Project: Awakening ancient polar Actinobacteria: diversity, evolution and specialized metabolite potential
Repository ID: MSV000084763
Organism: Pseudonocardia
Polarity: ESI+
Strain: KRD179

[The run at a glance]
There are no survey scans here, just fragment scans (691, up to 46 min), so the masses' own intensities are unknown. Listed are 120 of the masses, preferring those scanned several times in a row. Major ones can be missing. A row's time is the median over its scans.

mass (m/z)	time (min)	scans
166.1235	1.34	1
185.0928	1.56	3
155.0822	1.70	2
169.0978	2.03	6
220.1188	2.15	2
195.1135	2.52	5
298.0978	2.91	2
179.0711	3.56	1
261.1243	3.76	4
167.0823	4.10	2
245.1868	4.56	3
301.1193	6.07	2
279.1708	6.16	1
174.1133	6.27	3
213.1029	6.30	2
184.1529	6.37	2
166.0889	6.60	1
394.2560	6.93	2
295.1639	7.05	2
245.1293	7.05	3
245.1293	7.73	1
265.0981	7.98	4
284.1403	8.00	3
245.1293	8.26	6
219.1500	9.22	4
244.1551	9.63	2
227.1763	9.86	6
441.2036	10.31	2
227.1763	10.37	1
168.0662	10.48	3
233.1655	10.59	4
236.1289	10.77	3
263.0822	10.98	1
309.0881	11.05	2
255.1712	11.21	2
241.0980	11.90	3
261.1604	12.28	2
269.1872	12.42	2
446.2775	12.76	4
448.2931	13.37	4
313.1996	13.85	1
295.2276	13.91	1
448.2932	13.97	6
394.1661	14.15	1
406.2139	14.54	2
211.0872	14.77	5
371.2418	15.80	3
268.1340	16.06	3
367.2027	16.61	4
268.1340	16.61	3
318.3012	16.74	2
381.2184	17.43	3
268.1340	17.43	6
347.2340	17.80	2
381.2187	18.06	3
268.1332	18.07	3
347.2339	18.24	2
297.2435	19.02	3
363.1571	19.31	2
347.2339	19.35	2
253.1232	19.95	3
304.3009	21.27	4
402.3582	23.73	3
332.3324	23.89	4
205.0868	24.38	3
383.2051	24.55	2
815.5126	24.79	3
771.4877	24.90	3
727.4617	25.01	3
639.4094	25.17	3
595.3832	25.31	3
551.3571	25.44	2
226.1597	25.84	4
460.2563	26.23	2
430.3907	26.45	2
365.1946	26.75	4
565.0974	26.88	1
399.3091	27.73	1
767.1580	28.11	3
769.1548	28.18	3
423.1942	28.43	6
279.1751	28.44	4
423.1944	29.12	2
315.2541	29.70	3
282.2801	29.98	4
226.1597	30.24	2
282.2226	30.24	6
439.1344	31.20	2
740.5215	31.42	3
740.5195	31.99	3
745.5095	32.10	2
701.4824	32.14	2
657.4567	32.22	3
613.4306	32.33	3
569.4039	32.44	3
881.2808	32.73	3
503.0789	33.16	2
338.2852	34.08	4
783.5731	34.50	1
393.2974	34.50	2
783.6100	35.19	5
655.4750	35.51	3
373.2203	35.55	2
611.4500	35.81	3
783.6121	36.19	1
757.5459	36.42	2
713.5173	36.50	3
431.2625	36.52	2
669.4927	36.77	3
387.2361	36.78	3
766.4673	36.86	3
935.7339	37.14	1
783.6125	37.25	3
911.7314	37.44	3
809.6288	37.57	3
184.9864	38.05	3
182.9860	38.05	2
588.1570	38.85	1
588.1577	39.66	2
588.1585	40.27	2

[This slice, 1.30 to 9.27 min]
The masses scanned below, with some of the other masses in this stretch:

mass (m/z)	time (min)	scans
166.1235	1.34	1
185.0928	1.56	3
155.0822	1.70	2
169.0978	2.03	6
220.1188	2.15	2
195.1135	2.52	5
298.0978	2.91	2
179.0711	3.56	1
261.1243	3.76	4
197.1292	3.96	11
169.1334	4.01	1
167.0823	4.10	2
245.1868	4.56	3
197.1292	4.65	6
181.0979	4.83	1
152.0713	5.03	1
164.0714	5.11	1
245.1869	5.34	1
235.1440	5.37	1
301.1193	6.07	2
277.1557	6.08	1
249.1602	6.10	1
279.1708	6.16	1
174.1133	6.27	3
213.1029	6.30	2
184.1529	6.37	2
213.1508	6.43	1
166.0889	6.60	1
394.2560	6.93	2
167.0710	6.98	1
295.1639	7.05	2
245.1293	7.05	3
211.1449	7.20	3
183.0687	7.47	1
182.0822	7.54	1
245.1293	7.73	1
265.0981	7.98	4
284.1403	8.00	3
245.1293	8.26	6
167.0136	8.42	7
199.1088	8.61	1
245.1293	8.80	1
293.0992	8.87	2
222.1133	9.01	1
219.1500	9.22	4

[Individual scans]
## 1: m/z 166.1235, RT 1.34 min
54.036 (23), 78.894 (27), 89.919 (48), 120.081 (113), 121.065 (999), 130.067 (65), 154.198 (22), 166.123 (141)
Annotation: Ion formula C10H16NO+; adduct and structure open. Confidence 1.00.
Peak assignments:
m/z 166.123 C10H16NO+ precursor
m/z 121.065 C8H9O+
m/z 120.081 C8H10N+

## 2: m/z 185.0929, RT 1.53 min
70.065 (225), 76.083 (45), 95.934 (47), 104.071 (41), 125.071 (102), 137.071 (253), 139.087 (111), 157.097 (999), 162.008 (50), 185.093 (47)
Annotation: C8H13N2O3+; most likely C8H12N2O3 as [M+H]+. No structure assigned. Confidence 0.76.
Possible structures for C8H12N2O3 [M+H]+ (probability):
O=C1NC(CO)C(=O)N2CCCC12, p=38%
O=C1C(CO)NC(=O)N2CCCC12, p=4%
S,R,R-cyclo(Ala, OHPro), CC1N=C(O)C2CC(O)CN2C1=O, p=3%
other, p=55%
Peak assignments:
m/z 185.093 C8H13N2O3+ precursor
m/z 157.097 C7H13N2O2+
m/z 139.087 C7H11N2O+
m/z 137.071 C7H9N2O+
m/z 125.071 C6H9N2O+
m/z 104.071 C4H10NO2+
m/z 70.065 C4H8N+

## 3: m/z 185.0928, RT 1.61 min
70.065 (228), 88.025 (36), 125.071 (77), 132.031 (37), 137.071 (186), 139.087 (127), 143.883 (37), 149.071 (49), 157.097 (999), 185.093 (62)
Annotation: C8H13N2O3+; most likely C8H12N2O3 as [M+H]+. No structure assigned. Confidence 0.78.
Possible structures for C8H12N2O3 [M+H]+ (probability):
O=C1NC(CO)C(=O)N2CCCC12, p=38%
O=C1C(CO)NC(=O)N2CCCC12, p=4%
S,R,R-cyclo(Ala, OHPro), CC1N=C(O)C2CC(O)CN2C1=O, p=3%
other, p=55%
Peak assignments:
m/z 185.093 C8H13N2O3+ precursor
m/z 157.097 C7H13N2O2+
m/z 149.071 C8H9N2O+
m/z 139.087 C7H11N2O+
m/z 137.071 C7H9N2O+
m/z 125.071 C6H9N2O+
m/z 70.065 C4H8N+

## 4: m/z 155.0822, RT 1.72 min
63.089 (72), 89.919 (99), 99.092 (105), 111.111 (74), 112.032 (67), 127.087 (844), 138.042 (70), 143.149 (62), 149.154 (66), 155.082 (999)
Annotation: C7H11N2O2+; most likely C7H10N2O2 as [M+H]+. No structure assigned. Confidence 0.74.
Possible structures for C7H10N2O2 [M+H]+ (probability):
3-ethylidene-6-methylpiperazine-2,5-dione, CC=C1NC(=O)C(C)NC1=O, p=16%
3-propylidenepiperazine-2,5-dione, CCC=C1NC(=O)CNC1=O, p=9%
other, p=75%
Peak assignments:
m/z 155.082 C7H11N2O2+ precursor
m/z 127.087 C6H11N2O+
m/z 99.092 C5H11N2+

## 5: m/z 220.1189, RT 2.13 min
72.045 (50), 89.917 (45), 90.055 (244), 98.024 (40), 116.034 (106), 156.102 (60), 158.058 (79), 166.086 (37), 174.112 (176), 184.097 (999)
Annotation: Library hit: pantothenic acid; C9H17NO5; [M+H]+; C(O)(C(=O)NCCC(=O)O)C(C)(C)CO.
Peak assignments:
m/z 184.097 C9H14NO3+
m/z 174.112 C8H16NO3+
m/z 166.086 C9H12NO2+
m/z 156.102 C8H14NO2+
m/z 116.034 C4H6NO3+ from *C(=O)NCCC(=O)O
m/z 98.024 C4H4NO2+
m/z 90.055 C3H8NO2+
m/z 72.045 C3H6NO+

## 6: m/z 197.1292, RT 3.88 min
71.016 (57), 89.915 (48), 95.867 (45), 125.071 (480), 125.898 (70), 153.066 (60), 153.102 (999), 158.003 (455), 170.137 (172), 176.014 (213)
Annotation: Ion formula C10H17N2O2+; adduct and structure open. Confidence 0.98.
Peak assignments:
m/z 153.102 C8H13N2O+
m/z 153.066 C7H9N2O2+
m/z 125.071 C6H9N2O+

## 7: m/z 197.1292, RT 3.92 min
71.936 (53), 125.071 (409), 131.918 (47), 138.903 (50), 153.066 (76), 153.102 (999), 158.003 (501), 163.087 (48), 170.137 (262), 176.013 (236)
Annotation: Ion formula C10H17N2O2+; adduct and structure open. Confidence 0.98.
Peak assignments:
m/z 163.087 C9H11N2O+
m/z 153.102 C8H13N2O+
m/z 153.066 C7H9N2O2+
m/z 125.071 C6H9N2O+

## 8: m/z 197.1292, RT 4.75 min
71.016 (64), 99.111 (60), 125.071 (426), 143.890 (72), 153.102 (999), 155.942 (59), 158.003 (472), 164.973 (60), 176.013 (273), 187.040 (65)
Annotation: Ion formula C10H17N2O2+; adduct and structure open. Confidence 0.98.
Peak assignments:
m/z 153.102 C8H13N2O+
m/z 125.071 C6H9N2O+

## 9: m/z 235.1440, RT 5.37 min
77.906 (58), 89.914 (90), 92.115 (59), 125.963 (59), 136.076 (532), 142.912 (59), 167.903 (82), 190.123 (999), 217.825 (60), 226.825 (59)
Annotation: C13H19N2O2+; most likely C13H18N2O2 as [M+H]+. No structure assigned. This scan alone may not settle the call. Confidence 0.76.
Peak assignments:
m/z 190.123 C12H16NO+
m/z 136.076 C8H10NO+

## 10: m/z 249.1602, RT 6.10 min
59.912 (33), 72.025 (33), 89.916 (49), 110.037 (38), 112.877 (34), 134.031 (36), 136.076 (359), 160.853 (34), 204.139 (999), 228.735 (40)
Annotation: Best ion formula, uncertain: C14H21N2O2+. Confidence 0.78. Likely class: Carboxylic acids and derivatives.
Peak assignments:
m/z 204.139 C13H18NO+
m/z 136.076 C8H10NO+

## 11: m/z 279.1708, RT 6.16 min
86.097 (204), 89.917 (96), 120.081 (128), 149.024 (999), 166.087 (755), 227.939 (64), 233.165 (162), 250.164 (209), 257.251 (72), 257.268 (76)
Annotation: C15H23N2O3+; most likely C15H22N2O3 as [M+H]+. No structure assigned. Confidence 0.73.
Possible structures for C15H22N2O3 [M+H]+ (probability):
H-Ile-Phe, CCC(C)C(N)C(=O)NC(Cc1ccccc1)C(=O)O, p=9%
H-Leu-Phe-OH, CC(C)CC(N)C(=O)NC(Cc1ccccc1)C(=O)O, p=7%
other, p=84%
Peak assignments:
m/z 233.165 C14H21N2O+
m/z 166.087 C9H12NO2+
m/z 149.024 C8H5O3+
m/z 120.081 C8H10N+
m/z 86.097 C5H12N+

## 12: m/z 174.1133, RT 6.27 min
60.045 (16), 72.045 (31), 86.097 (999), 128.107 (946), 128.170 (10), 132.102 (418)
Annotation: [M+H]+ of C8H15NO3; a weak lead is N-acetyl-l-leucine, CC(=O)NC(CC(C)C)C(=O)O or something close to it. Confidence 0.63.
Peak assignments:
m/z 132.102 C6H14NO2+
m/z 128.107 C7H14NO+
m/z 86.097 C5H12N+

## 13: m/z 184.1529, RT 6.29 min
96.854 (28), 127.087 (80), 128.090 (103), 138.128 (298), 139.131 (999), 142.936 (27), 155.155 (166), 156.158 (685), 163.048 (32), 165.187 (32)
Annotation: Best ion formula, uncertain: C10H19N2O+. The selected precursor is its M+1 isotope peak.

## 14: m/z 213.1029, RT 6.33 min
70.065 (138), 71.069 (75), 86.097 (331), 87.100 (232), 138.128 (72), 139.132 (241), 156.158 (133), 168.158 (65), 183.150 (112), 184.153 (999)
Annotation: Small ions: 138.128 C9H16N+.

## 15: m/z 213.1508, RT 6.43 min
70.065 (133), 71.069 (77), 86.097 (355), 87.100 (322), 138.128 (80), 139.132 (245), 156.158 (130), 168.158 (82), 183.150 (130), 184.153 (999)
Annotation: Small ions: 138.128 C9H16N+.

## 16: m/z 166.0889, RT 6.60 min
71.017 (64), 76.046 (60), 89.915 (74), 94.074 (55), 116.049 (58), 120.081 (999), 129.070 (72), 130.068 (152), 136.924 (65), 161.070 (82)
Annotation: Mass differences fit 2 H2O to 130.068.

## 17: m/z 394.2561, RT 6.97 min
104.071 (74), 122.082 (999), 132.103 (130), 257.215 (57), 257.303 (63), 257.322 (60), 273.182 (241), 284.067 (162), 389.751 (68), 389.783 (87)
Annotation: Small ions: 132.103 C6H14NO2+, 122.082 C4H12NO3+, 104.071 C4H10NO2+. Candidate ion formulas, none certain: C17H36N3O7+, score 0.13.

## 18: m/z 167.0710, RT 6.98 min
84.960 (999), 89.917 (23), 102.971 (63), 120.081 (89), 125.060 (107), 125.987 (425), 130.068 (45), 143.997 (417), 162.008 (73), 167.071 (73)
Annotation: Probably not a sample metabolite as such: calcium adduct ion, CaC3H15N2O3+. Confidence 0.67.

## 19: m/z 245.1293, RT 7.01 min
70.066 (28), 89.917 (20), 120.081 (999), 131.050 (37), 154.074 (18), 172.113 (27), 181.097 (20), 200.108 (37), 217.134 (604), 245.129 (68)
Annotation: cyclo(L-Phe-D-Pro), O=C1NC(Cc2ccccc2)C(=O)N2CCCC12 or a close isomer (C14H16N2O2, [M+H]+). Confidence 0.95. Likely class: Carboxylic acids and derivatives.
Peak assignments:
m/z 245.129 C14H17N2O2+ precursor
m/z 217.134 C13H17N2O+
m/z 120.081 C8H10N+

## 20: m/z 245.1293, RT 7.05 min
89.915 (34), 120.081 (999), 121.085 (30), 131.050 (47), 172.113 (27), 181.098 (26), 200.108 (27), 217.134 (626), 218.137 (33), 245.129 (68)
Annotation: Ion formula C14H17N2O2+; adduct and structure open. Confidence 1.00. Likely class: Carboxylic acids and derivatives.
Peak assignments:
m/z 245.129 C14H17N2O2+ precursor
m/z 217.134 C13H17N2O+
m/z 131.050 C9H7O+
m/z 120.081 C8H10N+

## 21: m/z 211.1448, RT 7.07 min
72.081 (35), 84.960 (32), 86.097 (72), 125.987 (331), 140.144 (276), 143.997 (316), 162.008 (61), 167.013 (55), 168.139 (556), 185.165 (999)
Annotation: Ion formula C11H19N2O2+; adduct and structure open. This scan alone may not settle the call. Much of the strong signal is not assigned to this ion.

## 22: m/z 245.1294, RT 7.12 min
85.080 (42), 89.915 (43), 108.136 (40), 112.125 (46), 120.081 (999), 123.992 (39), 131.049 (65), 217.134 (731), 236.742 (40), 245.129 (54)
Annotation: Ion formula C14H17N2O2+; adduct and structure open. This scan alone may not settle the call. Confidence 0.97.
Peak assignments:
m/z 245.129 C14H17N2O2+ precursor
m/z 217.134 C13H17N2O+
m/z 131.049 C9H7O+
m/z 120.081 C8H10N+

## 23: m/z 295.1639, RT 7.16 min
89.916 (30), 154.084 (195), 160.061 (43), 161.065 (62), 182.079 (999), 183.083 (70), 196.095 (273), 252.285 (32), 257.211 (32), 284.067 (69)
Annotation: C13H24N2NaO4+; most likely C13H24N2O4 as [M+Na]+. No structure assigned. Confidence 0.93. Likely class: Carboxylic acids and derivatives.
Peak assignments:
m/z 196.095 C8H15NNaO3+
m/z 182.079 C7H13NNaO3+
m/z 160.061 C6H10NO4+
m/z 154.084 C6H13NNaO2+

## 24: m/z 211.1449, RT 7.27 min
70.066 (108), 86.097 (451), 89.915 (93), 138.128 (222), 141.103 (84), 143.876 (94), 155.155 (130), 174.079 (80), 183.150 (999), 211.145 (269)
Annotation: Ion formula C11H19N2O2+; adduct and structure open. Confidence 1.00.
Possible structures for C11H18N2O2 [M+H]+ (probability):
Cyclo(proline-leucine), CC(C)CC1NC(=O)C2CCCN2C1=O, p=19%
other, p=81%
Peak assignments:
m/z 211.145 C11H19N2O2+ precursor
m/z 183.150 C10H19N2O+
m/z 155.155 C9H19N2+
m/z 141.103 C7H13N2O+
m/z 138.128 C9H16N+
m/z 86.097 C5H12N+
m/z 70.066 C4H8N+

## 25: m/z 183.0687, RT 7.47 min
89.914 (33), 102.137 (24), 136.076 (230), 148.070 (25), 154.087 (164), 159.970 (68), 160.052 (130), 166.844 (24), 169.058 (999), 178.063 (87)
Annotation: Unknown.

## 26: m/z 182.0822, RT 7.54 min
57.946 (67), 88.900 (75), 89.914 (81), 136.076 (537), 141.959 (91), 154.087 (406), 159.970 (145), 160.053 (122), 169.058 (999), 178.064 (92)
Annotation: Best ion formula, uncertain: C9H12NO3+. Much of the strong signal is not assigned to this ion.

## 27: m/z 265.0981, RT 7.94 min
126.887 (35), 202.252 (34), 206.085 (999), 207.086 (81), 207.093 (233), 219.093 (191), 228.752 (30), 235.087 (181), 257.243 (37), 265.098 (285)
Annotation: C16H13N2O2+; most likely C16H12N2O2 as [M+H]+. No structure assigned. This scan alone may not settle the call. Confidence 0.79.
Possible structures for C16H12N2O2 [M+H]+ (probability):
Perlolyrine, OCc1ccc(-c2nccc3c2[nH]c2ccccc23)o1, p=11%
other, p=89%
Peak assignments:
m/z 265.098 C16H13N2O2+ precursor
m/z 235.087 C15H11N2O+
m/z 219.093 C15H11N2+
m/z 206.085 C14H10N2+•

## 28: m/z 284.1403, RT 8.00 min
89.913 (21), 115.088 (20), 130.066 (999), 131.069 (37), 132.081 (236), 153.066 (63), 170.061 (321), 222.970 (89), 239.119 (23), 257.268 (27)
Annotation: C16H17N3O2, [M+H]+: cyclo(L-Trp-L-Pro) or an isomer (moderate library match). O=C1NC(Cc2c[nH]c3ccccc23)C(=O)N2CCCC12.
Peak assignments:
m/z 239.119 C15H15N2O+
m/z 170.061 C11H8NO+
m/z 153.066 C7H9N2O2+
m/z 132.081 C9H10N+
m/z 130.066 C9H8N+
m/z 115.088 C5H11N2O+

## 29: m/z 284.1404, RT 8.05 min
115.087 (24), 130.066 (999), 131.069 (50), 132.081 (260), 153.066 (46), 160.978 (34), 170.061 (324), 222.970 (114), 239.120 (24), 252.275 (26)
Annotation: Formula C16H17N3O2, ion [M+H]+. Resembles cyclo(L-Trp-L-Pro) (O=C1NC(Cc2c[nH]c3ccccc23)C(=O)N2CCCC12) but not peak for peak; possibly an isomer.
Peak assignments:
m/z 170.061 C11H8NO+
m/z 153.066 C7H9N2O2+
m/z 132.081 C9H10N+
m/z 130.066 C9H8N+
m/z 115.087 C5H11N2O+

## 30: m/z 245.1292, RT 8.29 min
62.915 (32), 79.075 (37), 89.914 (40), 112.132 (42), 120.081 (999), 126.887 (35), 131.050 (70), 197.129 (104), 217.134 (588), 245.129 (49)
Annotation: Ion formula C14H17N2O2+; adduct and structure open. Confidence 1.00. Likely class: Carboxylic acids and derivatives.
Peak assignments:
m/z 245.129 C14H17N2O2+ precursor
m/z 217.134 C13H17N2O+
m/z 131.050 C9H7O+
m/z 120.081 C8H10N+

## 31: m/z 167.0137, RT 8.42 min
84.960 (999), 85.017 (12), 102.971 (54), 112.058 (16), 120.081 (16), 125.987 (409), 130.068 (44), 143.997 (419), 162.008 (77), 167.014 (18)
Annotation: Likely inorganic or metal-containing ion. Confidence 0.80.

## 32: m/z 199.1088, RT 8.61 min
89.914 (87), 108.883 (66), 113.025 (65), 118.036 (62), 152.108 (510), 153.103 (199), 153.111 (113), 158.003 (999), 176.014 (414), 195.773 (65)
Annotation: Best ion formula, uncertain: C9H15N2O3+. Much of the strong signal is not assigned to this ion.

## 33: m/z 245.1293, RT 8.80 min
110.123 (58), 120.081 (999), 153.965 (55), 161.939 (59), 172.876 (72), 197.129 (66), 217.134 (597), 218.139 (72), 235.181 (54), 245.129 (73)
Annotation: [M+H]+ of C14H16N2O2; a weak lead is cyclo(L-Phe-D-Pro), O=C1NC(Cc2ccccc2)C(=O)N2CCCC12 or something close to it. Confidence 0.55. Likely class: Carboxylic acids and derivatives. This scan alone may not settle the call.
Possible structures for C14H16N2O2 [M+H]+ (probability):
cyclo(L-Phe-D-Pro), O=C1NC(Cc2ccccc2)C(=O)N2CCCC12, p=26%
CC1C(=O)N2CCCC2C(=O)N1c1ccccc1, p=6%
other, p=68%
Peak assignments:
m/z 245.129 C14H17N2O2+ precursor
m/z 217.134 C13H17N2O+
m/z 120.081 C8H10N+

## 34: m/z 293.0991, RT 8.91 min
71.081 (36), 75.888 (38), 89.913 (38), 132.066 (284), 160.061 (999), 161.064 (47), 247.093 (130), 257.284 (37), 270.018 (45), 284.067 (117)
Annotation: Best ion formula, uncertain: C10H17N2O8+. This spectrum alone may not be enough to confirm it. Confidence 0.65.
Possible structures for C10H16N2O8 [M+H]+ (probability):
EDTA, O=C(O)CN(CCN(CC(=O)O)CC(=O)O)CC(=O)O, p=48%
other, p=52%
Peak assignments:
m/z 247.093 C9H15N2O6+
m/z 160.061 C6H10NO4+
m/z 132.066 C5H10NO3+

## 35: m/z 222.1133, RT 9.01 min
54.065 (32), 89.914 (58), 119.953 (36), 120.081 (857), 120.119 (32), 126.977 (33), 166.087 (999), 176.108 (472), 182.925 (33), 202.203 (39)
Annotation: Likely 3-phenyl-2-(propanoylamino)propanoic acid, CCC(=O)NC(Cc1ccccc1)C(=O)O (C12H15NO3, [M+H]+). Confidence 0.73. Likely class: Carboxylic acids and derivatives.
Possible structures for C12H15NO3 [M+H]+ (probability):
3-phenyl-2-(propanoylamino)propanoic acid, CCC(=O)NC(Cc1ccccc1)C(=O)O, p=73%
other, p=27%
Peak assignments:
m/z 176.108 C11H14NO+
m/z 166.087 C9H12NO2+ from *NC(Cc1ccccc1)C(=O)O
m/z 120.081 C8H10N+ phenylalanine immonium

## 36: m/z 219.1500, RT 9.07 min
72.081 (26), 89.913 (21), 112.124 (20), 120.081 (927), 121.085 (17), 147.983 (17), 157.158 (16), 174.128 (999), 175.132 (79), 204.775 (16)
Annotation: Ion formula C13H19N2O+; adduct and structure open. Confidence 1.00.
Possible structures (probability):
3-benzyl-6,6-dimethylpiperazin-2-one, CC1(C)CNC(Cc2ccccc2)C(=O)N1 as [M+H]+, p=14%
2-[(2-hydroxy-2-phenylethyl)amino]-3-methylbutanamide, CC(C)C(NCC(O)c1ccccc1)C(N)=O as [M+H-H2O]+, p=4%
other, p=82%
Peak assignments:
m/z 174.128 C12H16N+
m/z 120.081 C8H10N+

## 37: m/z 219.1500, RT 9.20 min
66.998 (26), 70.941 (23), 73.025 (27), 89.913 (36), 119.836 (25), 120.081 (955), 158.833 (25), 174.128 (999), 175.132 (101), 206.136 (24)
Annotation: C13H19N2O+; most likely C13H18N2O as [M+H]+. No structure assigned. Confidence 0.76.
Peak assignments:
m/z 174.128 C12H16N+
m/z 120.081 C8H10N+

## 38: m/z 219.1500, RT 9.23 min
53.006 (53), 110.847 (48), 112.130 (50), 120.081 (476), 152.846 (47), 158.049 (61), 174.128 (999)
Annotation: C13H19N2O+; most likely C13H18N2O as [M+H]+. No structure assigned. Confidence 0.92.
Peak assignments:
m/z 174.128 C12H16N+
m/z 120.081 C8H10N+

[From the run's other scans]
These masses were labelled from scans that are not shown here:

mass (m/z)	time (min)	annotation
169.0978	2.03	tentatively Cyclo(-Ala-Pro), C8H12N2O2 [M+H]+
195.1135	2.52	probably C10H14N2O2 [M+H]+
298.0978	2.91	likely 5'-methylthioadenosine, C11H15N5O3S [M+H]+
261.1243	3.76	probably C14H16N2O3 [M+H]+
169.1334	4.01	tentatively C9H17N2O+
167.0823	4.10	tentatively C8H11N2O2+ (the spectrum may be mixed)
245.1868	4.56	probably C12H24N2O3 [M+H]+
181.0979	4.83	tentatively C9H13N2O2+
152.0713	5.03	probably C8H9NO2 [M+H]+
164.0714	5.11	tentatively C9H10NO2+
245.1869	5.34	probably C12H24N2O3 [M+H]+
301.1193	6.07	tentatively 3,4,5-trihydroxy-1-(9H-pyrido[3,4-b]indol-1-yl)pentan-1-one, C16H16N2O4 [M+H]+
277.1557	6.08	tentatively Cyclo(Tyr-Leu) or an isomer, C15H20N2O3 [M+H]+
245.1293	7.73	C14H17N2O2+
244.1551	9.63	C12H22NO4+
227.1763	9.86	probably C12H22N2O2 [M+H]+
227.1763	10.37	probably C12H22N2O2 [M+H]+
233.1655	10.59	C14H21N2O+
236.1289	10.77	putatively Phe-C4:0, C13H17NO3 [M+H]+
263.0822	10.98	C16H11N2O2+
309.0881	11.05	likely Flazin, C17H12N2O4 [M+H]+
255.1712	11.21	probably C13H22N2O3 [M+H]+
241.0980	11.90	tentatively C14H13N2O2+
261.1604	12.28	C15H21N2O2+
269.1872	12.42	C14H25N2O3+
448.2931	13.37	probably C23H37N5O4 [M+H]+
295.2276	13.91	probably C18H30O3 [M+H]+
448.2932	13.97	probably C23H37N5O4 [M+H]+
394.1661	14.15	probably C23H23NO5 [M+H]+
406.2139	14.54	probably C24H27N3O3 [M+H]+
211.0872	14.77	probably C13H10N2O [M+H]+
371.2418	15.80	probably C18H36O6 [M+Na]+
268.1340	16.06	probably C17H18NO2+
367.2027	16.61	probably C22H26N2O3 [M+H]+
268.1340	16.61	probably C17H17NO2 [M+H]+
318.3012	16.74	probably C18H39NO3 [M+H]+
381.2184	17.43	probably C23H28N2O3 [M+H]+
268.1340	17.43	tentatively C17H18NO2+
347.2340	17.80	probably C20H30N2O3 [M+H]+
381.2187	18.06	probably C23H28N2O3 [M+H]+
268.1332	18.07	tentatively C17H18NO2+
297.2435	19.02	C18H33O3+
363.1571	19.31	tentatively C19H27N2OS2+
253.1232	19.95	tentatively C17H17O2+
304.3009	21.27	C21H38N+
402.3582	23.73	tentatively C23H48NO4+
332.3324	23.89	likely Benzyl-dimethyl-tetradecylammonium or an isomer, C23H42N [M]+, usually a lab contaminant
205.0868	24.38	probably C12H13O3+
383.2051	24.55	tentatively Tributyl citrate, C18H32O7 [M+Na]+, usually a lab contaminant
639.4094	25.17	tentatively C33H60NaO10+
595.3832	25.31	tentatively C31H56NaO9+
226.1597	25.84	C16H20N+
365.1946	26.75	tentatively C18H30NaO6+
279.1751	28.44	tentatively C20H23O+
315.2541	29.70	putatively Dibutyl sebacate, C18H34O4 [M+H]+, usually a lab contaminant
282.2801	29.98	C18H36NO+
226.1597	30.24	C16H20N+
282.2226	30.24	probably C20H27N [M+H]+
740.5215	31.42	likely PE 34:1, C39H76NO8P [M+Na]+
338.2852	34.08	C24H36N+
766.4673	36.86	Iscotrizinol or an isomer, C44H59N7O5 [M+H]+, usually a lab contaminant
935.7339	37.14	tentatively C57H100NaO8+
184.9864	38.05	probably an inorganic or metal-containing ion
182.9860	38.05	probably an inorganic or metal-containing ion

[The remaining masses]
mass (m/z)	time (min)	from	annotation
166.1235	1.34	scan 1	C10H16NO+
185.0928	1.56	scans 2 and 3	probably C8H12N2O3 [M+H]+
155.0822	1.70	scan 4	probably C7H10N2O2 [M+H]+
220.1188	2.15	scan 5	putatively pantothenic acid, C9H17NO5 [M+H]+
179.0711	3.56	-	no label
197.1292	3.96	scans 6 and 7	C10H17N2O2+
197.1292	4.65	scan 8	C10H17N2O2+
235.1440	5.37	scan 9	probably C13H18N2O2 [M+H]+
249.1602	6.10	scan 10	tentatively C14H21N2O2+
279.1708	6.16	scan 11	probably C15H22N2O3 [M+H]+
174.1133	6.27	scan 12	tentatively N-acetyl-l-leucine or an isomer, C8H15NO3 [M+H]+
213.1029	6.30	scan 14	no label
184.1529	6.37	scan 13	perhaps an isotope peak of C10H19N2O+
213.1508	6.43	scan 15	no label
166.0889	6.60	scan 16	no label
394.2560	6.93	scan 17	no label
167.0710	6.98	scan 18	probably a calcium adduct ion
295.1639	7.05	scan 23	probably C13H24N2O4 [M+Na]+
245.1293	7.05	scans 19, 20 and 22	cyclo(L-Phe-D-Pro) or an isomer, C14H16N2O2 [M+H]+
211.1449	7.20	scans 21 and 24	probably C11H19N2O2+ (the spectrum may be mixed)
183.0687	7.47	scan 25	no label
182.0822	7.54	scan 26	tentatively C9H12NO3+ (the spectrum may be mixed)
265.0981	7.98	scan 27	probably C16H12N2O2 [M+H]+
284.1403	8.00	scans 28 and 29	tentatively cyclo(L-Trp-L-Pro) or an isomer, C16H17N3O2 [M+H]+
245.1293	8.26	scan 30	C14H17N2O2+
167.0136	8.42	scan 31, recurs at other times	probably an inorganic or metal-containing ion (perhaps background, or a peak's tail)
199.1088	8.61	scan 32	tentatively C9H15N2O3+ (the spectrum may be mixed)
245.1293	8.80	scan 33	tentatively cyclo(L-Phe-D-Pro) or an isomer, C14H16N2O2 [M+H]+
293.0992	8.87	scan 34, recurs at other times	tentatively C10H17N2O8+ (perhaps background, or a peak's tail)
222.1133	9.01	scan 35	likely 3-phenyl-2-(propanoylamino)propanoic acid, C12H15NO3 [M+H]+
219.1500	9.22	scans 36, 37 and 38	probably C13H18N2O [M+H]+
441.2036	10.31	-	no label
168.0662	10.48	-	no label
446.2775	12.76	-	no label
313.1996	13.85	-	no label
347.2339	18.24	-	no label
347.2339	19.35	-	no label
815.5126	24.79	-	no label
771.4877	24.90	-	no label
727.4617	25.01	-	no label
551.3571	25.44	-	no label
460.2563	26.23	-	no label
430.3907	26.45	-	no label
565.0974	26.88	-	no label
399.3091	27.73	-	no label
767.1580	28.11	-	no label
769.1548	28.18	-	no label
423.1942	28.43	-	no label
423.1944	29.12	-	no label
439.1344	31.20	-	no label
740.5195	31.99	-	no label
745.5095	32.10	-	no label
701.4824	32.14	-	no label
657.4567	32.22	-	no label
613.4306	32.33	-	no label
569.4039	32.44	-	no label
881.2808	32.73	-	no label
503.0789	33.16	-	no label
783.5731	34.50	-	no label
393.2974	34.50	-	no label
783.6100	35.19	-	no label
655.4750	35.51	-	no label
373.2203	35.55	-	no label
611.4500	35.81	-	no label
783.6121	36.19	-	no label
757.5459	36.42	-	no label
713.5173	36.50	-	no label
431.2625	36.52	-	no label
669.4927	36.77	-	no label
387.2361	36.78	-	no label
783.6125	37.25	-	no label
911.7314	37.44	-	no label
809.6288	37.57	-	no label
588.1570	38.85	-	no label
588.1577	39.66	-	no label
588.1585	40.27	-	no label